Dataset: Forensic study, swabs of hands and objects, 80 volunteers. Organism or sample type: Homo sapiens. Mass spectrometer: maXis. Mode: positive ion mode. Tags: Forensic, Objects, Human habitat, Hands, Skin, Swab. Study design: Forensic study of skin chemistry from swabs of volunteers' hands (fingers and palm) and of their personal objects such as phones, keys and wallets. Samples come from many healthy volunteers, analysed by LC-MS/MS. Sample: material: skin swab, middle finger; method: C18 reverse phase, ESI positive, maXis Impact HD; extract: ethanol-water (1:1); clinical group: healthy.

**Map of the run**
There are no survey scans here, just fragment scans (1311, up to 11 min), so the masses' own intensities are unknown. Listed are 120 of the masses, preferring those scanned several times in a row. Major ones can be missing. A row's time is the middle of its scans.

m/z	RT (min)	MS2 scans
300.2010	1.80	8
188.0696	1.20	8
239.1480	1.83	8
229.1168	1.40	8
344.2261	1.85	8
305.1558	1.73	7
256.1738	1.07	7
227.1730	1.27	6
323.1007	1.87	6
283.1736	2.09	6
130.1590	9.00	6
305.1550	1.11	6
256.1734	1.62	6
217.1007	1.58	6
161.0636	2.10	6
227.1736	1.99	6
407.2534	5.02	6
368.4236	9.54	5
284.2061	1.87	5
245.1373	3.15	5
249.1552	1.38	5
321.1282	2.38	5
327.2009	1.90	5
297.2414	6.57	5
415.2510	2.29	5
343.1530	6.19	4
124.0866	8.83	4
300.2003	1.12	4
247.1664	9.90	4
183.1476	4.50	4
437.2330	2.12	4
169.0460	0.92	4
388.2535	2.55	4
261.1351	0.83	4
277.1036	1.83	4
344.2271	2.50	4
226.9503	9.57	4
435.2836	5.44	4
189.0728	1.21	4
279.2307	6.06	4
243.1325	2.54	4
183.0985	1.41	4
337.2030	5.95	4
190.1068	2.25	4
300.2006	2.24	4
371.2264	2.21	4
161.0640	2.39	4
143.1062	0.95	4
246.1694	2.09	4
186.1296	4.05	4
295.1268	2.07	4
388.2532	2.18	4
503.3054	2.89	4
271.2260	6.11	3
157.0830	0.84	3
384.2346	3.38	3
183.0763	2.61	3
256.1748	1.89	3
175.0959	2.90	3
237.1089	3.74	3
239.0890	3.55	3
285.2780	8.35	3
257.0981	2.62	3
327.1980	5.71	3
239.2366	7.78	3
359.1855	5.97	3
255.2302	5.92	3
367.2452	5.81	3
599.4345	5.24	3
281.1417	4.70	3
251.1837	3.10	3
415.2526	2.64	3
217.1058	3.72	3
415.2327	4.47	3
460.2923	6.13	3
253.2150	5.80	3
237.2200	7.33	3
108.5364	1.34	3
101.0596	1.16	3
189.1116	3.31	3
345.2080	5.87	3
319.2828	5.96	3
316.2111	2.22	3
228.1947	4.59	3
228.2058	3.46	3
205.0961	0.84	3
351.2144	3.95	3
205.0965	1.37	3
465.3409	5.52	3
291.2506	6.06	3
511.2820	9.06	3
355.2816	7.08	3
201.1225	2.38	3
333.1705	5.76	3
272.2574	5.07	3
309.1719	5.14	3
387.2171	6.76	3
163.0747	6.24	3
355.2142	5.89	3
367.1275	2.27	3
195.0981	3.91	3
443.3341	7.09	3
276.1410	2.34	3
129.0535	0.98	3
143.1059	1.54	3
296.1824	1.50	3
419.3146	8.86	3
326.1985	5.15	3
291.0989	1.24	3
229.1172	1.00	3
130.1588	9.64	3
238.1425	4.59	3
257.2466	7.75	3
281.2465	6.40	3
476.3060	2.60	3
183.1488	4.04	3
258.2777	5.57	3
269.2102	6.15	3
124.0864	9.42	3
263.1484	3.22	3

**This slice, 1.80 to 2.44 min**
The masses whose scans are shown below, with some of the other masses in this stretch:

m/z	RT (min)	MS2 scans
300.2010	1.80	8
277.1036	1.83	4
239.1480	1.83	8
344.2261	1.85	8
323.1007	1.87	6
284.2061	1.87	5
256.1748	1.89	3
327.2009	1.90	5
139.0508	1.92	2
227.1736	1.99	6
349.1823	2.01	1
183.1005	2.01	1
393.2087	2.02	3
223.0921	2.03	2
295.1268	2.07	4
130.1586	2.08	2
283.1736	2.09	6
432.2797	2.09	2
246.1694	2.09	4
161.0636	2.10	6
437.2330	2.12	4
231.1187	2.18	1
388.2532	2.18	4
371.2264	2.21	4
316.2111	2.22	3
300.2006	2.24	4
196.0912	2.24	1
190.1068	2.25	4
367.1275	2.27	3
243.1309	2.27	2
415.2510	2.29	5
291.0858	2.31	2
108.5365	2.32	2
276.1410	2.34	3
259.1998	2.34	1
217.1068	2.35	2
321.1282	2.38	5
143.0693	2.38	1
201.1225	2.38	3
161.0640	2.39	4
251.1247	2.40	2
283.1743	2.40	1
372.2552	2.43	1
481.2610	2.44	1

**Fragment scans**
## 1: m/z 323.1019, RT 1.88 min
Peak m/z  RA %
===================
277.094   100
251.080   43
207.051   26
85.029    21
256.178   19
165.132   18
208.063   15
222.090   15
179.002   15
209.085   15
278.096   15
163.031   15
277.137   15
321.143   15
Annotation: Best ion formula, uncertain: C18H15N2O4+.

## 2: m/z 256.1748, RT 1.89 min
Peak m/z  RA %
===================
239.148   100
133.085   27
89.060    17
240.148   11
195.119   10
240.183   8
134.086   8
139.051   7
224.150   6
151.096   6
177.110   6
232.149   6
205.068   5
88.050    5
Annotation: [M+NH4]+ of C10H22O6; best candidate, uncertain: pentaethylene glycol, OCCOCCOCCOCCOCCO. This ion alone may not settle the call.
Peak formulas, by exact mass:
- 239.148: C10H23O6+ loss of NH3
- 224.150: C9H22NO5+ loss of CH4O
- 151.096: C6H15O4+
- 133.085: C6H13O3+
- 89.060: C4H9O2+

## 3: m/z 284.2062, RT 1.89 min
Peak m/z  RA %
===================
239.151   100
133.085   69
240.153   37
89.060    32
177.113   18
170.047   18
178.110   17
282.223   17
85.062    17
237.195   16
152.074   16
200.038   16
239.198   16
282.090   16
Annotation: Best ion formula, uncertain: C12H30NO6+. This spectrum alone may not be enough to confirm it. Some main peaks are unassigned, so the spectrum may be mixed.

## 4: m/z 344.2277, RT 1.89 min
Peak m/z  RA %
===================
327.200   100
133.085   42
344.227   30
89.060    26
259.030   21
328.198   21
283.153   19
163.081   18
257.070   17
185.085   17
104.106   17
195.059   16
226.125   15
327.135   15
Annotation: Best ion formula, uncertain: C14H34NO8+. This ion alone may not settle the call.

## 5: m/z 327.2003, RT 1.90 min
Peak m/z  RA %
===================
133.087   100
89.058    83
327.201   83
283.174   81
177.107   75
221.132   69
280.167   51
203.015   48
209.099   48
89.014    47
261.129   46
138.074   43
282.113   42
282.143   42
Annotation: [M+H]+ of C14H30O8; best candidate, uncertain: heptaethylene glycol, OCCOCCOCCOCCOCCOCCOCCO. Some main peaks are unassigned, so the spectrum may be mixed.

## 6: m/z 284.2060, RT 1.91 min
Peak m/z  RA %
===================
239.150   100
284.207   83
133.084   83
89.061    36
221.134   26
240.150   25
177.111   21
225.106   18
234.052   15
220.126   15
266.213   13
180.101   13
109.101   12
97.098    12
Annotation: Unassigned.

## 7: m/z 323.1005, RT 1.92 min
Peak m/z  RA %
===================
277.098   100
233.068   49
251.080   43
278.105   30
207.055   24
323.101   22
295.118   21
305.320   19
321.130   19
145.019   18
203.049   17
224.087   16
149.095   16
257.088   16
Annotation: Formula candidates: C18H15N2O4+, score 0.48.

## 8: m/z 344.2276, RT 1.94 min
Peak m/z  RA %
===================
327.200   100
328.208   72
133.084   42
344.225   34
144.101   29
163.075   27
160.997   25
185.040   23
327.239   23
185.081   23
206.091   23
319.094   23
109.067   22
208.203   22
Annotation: Comes out with scan 5, and together they fit one molecule, C14H30O8, as [M+H]+ there and [M+NH4]+ here. The ion is then C14H34NO8+.

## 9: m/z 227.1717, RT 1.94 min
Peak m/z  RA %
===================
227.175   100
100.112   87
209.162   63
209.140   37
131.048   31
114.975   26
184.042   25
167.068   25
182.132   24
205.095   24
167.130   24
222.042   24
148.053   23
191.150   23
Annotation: Neutral losses: H2O to 209.162, 2 H2O to 191.150. Low-mass fragments fit 100.112 C6H14N+.

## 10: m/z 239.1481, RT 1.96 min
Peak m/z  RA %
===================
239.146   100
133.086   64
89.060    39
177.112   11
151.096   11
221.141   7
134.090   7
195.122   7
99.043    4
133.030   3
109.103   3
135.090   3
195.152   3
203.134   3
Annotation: Elutes with scan 2, and the two masses fit one molecule, C10H22O6, as [M+NH4]+ there and [M+H]+ here. Likely pentaethylene glycol, OCCOCCOCCOCCOCCO (C10H22O6, [M+H]+).
Peak formulas, by exact mass:
- 239.146: C10H23O6+ precursor
- 195.122: C8H19O5+ loss of C2H4O
- 177.112: C8H17O4+ loss of C2H6O2
- 151.096: C6H15O4+ loss of C4H8O2
- 133.086: C6H13O3+
- 99.043: C5H7O2+
- 89.060: C4H9O2+
Chance of each structure for C10H22O6 [M+H]+:
- pentaethylene glycol, OCCOCCOCCOCCOCCO: 90%
- not listed: 10%

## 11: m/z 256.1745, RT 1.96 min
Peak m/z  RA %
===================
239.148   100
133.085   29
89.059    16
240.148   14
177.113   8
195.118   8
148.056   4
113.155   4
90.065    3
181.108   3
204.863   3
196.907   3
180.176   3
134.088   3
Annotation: Appears at about the same time as scan 10, and the two masses fit one molecule, C10H22O6, as [M+H]+ there and [M+NH4]+ here. [M+NH4]+ of C10H22O6; best candidate, uncertain: pentaethylene glycol, OCCOCCOCCOCCOCCO. This ion alone may not settle the call.
Peak formulas, by exact mass:
- 239.148: C10H23O6+ loss of NH3
- 177.113: C8H17O4+
- 133.085: C6H13O3+
- 89.059: C4H9O2+

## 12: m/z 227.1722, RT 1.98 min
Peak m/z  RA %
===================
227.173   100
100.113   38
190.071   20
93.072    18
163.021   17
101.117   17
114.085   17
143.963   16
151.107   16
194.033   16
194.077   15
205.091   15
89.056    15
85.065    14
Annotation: Low-mass fragments fit 151.107 C5H15N2O3+, 100.113 C6H14N+.

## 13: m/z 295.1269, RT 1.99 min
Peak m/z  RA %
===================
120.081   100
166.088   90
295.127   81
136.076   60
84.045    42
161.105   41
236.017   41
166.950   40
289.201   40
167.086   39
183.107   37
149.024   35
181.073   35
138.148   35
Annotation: Composition C14H19N2O5+; not identified further. A better scan would help confirm this.

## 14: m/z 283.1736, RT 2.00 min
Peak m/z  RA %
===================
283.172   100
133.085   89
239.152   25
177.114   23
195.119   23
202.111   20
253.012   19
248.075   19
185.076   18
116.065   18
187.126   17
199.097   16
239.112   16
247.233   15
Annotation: Best ion formula, uncertain: C12H27O7+. May be an in-source fragment. Some main peaks are unassigned, so the spectrum may be mixed.

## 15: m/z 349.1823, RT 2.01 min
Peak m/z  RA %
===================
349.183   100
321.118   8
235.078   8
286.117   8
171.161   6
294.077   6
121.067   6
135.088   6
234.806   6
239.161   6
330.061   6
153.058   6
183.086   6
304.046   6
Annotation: Best ion formula, uncertain: C14H30NaO8+. This ion alone may not settle the call.

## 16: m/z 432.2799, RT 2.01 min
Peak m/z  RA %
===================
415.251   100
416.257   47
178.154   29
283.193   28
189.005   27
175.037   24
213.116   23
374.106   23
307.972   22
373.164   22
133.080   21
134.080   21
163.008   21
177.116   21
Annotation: Best ion formula, uncertain: C18H42NO10+. This spectrum alone may not be enough to confirm it. Some main peaks are unassigned, so the spectrum may be mixed.

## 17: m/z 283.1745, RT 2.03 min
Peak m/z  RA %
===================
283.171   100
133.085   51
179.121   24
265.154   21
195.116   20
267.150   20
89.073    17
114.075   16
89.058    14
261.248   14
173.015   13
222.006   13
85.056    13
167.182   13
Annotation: Low-mass fragments fit 89.058 C4H9O2+. Possible markers: 89.058 (polyethylene glycol unit).

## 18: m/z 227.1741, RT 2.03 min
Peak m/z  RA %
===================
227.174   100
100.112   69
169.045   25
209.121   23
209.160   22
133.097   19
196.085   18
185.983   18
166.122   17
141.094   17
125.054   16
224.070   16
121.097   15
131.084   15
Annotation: Best ion formula, uncertain: C12H23N2O2+. Some main peaks are unassigned, so the spectrum may be mixed.

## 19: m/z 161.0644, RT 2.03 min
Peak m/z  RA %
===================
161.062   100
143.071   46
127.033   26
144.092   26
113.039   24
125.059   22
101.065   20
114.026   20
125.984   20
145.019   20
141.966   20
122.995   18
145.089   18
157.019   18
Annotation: No annotation.

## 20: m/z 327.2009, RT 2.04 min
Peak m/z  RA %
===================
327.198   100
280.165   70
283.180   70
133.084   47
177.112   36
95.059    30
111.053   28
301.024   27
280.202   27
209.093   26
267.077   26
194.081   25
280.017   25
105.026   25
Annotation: Best ion formula, uncertain: C14H31O8+. Some main peaks are unassigned, so the spectrum may be mixed.

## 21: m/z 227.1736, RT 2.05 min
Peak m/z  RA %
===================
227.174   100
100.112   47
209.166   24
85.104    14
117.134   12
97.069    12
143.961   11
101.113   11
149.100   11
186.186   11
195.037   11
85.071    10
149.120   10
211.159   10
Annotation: Best ion formula, uncertain: C12H23N2O2+. This spectrum alone may not be enough to confirm it.

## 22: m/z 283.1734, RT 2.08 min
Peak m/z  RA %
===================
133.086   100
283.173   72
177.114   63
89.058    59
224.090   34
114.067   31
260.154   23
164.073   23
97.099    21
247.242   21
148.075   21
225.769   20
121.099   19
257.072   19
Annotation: [M+H]+ of C12H26O7; best candidate, uncertain: Hexaethylene glycol, OCCOCCOCCOCCOCCOCCO. Some main peaks are unassigned, so the spectrum may be mixed.

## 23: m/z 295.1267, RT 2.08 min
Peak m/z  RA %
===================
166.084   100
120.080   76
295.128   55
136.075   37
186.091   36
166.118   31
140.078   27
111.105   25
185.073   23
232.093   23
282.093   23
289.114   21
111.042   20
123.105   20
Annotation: [M+H]+ of C14H18N2O5; best candidate, uncertain: Glutamylphenylalanine, NC(CCC(=O)NC(Cc1ccccc1)C(=O)O)C(=O)O.

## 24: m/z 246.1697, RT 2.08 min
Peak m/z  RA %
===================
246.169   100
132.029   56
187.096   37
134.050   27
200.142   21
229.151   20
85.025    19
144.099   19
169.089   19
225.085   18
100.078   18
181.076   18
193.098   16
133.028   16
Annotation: Best ion formula, uncertain: C12H24NO4+. Some main peaks are unassigned, so the spectrum may be mixed.

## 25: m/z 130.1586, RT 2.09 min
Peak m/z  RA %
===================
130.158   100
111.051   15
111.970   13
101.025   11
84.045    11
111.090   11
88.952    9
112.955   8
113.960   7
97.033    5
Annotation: Best ion formula, uncertain: C8H20N+.

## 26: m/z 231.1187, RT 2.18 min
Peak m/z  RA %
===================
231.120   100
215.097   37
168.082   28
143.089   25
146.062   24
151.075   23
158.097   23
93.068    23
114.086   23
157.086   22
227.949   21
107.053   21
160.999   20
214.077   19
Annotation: No confident match or formula.

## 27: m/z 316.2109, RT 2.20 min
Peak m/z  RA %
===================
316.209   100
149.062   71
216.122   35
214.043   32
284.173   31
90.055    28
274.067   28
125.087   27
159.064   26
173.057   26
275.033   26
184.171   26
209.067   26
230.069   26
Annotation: Best ion formula, uncertain: C16H30NO5+. This spectrum alone may not be enough to confirm it. Some main peaks are unassigned, so the spectrum may be mixed.

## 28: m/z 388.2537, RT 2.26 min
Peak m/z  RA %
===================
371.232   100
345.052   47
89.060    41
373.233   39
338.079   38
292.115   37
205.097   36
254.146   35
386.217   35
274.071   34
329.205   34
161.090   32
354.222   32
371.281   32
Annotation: Best ion formula, uncertain: C16H38NO9+. A better scan would help confirm this. Some main peaks are unassigned, so the spectrum may be mixed.

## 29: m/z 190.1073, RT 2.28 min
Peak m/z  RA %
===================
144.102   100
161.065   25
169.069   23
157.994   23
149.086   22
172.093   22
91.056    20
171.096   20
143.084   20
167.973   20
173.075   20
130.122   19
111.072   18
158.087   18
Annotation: Composition C8H16NO4+; not identified further. Some main peaks are unassigned, so the spectrum may be mixed.

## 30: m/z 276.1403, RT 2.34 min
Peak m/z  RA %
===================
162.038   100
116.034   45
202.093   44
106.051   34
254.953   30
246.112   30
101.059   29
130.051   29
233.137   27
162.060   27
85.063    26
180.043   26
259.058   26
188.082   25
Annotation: Not annotated.

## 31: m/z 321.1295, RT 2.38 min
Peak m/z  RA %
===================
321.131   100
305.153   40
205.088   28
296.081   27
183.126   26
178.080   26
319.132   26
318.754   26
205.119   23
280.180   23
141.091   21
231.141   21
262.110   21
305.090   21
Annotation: Best ion formula, uncertain: C12H26KO7+. This ion alone may not settle the call. Some main peaks are unassigned, so the spectrum may be mixed.

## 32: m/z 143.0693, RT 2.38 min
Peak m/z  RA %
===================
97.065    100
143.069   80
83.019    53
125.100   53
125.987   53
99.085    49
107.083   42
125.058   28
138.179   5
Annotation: Best ion formula, uncertain: C7H11O3+.

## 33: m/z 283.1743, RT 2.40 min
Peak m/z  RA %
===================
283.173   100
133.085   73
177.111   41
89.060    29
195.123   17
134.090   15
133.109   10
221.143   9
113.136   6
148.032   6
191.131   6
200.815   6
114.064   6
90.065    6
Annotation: [M+H]+ of C12H26O7; best candidate, uncertain: Hexaethylene glycol, OCCOCCOCCOCCOCCOCCO. Likely class: Organooxygen compounds.
Peak formulas, by exact mass:
- 283.173: C12H27O7+ precursor
- 195.123: C8H19O5+ loss of C4H8O2
- 177.111: C8H17O4+
- 133.085: C6H13O3+
- 89.060: C4H9O2+
Chance of each structure for C12H26O7 [M+H]+:
- Hexaethylene glycol, OCCOCCOCCOCCOCCOCCO: 56%
- CC(OCCOCCO)OC(C)OCCOCCO: 3%
- not listed: 41%

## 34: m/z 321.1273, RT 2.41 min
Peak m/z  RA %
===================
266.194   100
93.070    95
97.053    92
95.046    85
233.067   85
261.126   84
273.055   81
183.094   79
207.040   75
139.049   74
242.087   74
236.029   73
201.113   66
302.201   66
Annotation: Appears at about the same time as scan 33, and the two masses fit one molecule, C12H26O7, as [M+H]+ there and [M+K]+ here. From this scan alone: Low-mass fragments fit 139.049 C6H7N2O2+, 93.070 C7H9+.

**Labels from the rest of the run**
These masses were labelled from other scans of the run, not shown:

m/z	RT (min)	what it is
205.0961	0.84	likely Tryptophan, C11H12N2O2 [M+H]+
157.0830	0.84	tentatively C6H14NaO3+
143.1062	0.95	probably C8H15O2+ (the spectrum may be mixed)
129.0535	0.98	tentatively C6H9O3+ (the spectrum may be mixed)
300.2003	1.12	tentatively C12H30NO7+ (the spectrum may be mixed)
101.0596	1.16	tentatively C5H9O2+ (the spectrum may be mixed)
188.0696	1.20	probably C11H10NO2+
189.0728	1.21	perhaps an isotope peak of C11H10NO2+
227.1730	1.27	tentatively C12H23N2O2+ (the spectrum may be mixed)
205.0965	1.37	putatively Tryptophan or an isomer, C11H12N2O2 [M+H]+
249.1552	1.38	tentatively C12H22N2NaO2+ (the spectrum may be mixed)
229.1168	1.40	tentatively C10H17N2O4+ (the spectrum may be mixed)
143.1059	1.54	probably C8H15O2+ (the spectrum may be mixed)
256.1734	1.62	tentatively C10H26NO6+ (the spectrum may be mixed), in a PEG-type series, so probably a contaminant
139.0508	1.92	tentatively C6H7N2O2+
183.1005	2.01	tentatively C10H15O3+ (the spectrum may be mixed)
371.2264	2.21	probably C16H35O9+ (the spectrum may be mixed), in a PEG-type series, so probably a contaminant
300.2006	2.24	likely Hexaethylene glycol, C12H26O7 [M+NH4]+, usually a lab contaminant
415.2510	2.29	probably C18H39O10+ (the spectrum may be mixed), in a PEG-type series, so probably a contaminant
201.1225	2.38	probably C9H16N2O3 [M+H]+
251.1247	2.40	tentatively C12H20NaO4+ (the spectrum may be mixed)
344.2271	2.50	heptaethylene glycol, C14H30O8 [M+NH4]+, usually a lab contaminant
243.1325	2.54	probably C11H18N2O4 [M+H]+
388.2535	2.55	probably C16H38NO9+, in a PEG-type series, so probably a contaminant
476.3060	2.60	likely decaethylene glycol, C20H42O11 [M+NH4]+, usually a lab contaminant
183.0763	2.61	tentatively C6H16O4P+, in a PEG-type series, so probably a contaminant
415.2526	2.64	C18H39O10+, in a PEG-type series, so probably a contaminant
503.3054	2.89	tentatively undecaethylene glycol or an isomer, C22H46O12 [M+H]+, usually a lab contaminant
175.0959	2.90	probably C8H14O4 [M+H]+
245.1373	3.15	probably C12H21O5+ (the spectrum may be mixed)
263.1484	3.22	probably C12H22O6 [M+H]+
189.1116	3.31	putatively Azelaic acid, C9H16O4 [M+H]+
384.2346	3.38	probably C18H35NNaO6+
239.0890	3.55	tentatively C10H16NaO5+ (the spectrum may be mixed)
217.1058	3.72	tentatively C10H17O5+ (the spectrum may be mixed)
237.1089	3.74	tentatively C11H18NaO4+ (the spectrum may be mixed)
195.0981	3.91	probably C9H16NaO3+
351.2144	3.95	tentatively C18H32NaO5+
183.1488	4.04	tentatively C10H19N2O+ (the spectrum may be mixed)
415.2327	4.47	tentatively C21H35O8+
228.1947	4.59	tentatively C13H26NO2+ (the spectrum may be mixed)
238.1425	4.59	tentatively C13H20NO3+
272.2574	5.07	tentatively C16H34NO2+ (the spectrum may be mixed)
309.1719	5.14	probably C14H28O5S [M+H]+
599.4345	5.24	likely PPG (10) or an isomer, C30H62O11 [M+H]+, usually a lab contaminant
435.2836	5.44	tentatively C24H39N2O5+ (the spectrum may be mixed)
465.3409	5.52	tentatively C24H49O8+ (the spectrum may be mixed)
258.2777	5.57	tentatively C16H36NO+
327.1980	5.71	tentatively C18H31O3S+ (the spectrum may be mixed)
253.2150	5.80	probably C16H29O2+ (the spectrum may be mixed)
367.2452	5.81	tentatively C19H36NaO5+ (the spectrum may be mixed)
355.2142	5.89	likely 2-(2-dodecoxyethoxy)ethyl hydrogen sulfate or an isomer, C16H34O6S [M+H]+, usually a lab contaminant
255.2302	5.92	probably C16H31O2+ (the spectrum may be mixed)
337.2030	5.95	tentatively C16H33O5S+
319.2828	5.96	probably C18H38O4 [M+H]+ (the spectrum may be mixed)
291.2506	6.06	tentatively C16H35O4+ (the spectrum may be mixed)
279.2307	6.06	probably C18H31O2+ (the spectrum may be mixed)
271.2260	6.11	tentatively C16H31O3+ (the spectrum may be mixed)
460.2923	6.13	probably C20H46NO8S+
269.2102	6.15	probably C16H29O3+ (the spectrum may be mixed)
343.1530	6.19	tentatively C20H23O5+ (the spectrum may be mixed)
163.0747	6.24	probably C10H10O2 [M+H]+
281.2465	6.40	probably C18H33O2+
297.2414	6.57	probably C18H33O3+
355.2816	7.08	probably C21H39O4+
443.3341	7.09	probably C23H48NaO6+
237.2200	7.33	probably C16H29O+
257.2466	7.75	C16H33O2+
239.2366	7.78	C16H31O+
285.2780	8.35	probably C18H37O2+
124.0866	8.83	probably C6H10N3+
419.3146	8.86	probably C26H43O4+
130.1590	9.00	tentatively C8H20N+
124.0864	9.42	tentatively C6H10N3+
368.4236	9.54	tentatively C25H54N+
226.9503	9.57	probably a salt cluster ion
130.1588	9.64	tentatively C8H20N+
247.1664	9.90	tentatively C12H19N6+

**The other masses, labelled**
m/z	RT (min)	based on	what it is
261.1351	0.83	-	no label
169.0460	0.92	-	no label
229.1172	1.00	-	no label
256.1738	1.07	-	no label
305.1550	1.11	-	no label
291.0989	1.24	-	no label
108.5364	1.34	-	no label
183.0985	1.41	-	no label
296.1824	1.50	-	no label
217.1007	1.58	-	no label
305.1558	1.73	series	probably an ethoxylated polymer, one of a series 44.026 Da apart in neutral mass
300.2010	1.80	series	probably an ethoxylated polymer, one of a series 44.026 Da apart in neutral mass
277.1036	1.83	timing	probably [M+K]+ of the molecule that gives 239.1480 (likely pentaethylene glycol), usually a lab contaminant
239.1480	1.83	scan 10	likely pentaethylene glycol, C10H22O6 [M+H]+, usually a lab contaminant
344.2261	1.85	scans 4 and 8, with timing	probably [M+NH4]+ of the molecule that gives 327.2009 (tentatively heptaethylene glycol), usually a lab contaminant
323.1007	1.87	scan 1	tentatively C18H15N2O4+
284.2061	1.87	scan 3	tentatively C12H30NO6+ (the spectrum may be mixed)
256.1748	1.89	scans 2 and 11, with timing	probably [M+NH4]+ of the molecule that gives 239.1480 (likely pentaethylene glycol), usually a lab contaminant
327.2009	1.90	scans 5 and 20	tentatively heptaethylene glycol, C14H30O8 [M+H]+ (the spectrum may be mixed), usually a lab contaminant
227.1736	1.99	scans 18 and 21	tentatively C12H23N2O2+ (the spectrum may be mixed)
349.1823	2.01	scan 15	tentatively C14H30NaO8+, in a PEG-type series, so probably a contaminant
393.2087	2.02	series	probably an ethoxylated polymer, one of a series 44.026 Da apart in neutral mass
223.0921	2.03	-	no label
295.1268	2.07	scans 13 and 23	tentatively Glutamylphenylalanine, C14H18N2O5 [M+H]+
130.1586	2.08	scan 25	tentatively C8H20N+
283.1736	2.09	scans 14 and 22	tentatively Hexaethylene glycol, C12H26O7 [M+H]+ (the spectrum may be mixed), usually a lab contaminant
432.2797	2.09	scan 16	tentatively C18H42NO10+ (the spectrum may be mixed), in a PEG-type series, so probably a contaminant
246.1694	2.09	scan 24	tentatively C12H24NO4+ (the spectrum may be mixed)
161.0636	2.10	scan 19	no label
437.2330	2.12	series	probably an ethoxylated polymer, one of a series 44.026 Da apart in neutral mass
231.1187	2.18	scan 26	no label
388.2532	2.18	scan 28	tentatively C16H38NO9+ (the spectrum may be mixed), in a PEG-type series, so probably a contaminant
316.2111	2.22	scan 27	tentatively C16H30NO5+ (the spectrum may be mixed)
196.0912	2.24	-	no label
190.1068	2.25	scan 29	probably C8H16NO4+ (the spectrum may be mixed)
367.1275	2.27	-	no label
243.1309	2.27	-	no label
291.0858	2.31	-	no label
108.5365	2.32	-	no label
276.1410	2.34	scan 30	no label
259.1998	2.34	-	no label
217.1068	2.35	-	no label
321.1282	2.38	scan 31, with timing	probably [M+K]+ of the molecule that gives 283.1743 (tentatively Hexaethylene glycol), usually a lab contaminant
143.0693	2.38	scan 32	tentatively C7H11O3+
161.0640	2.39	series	probably an ethoxylated polymer, one of a series 44.026 Da apart in neutral mass
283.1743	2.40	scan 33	tentatively Hexaethylene glycol, C12H26O7 [M+H]+, usually a lab contaminant
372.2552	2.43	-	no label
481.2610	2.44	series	probably an ethoxylated polymer, one of a series 44.026 Da apart in neutral mass
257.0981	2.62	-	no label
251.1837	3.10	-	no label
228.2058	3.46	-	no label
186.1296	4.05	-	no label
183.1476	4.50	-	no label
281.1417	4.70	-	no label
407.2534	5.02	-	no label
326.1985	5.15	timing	probably [M+NH4]+ of the molecule that gives 309.1719 (C14H28O5S)
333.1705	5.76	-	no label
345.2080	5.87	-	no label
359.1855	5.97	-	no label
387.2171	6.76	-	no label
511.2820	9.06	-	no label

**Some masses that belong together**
- At 1.83 min, 3 masses probably come from one molecule, likely pentaethylene glycol (C10H22O6), usually a lab contaminant: 239.1480 [M+H]+, 256.1748 [M+NH4]+ and 277.1036 [M+K]+.
- At 1.90 min, 2 masses probably come from one molecule, tentatively heptaethylene glycol (C14H30O8), usually a lab contaminant: 327.2009 [M+H]+ and 344.2261 [M+NH4]+.
- At 2.40 min, 2 masses probably come from one molecule, tentatively Hexaethylene glycol (C12H26O7), usually a lab contaminant: 283.1743 [M+H]+ and 321.1282 [M+K]+.
- At 5.14 min, 2 masses probably come from one molecule, C14H28O5S: 309.1719 [M+H]+ and 326.1985 [M+NH4]+.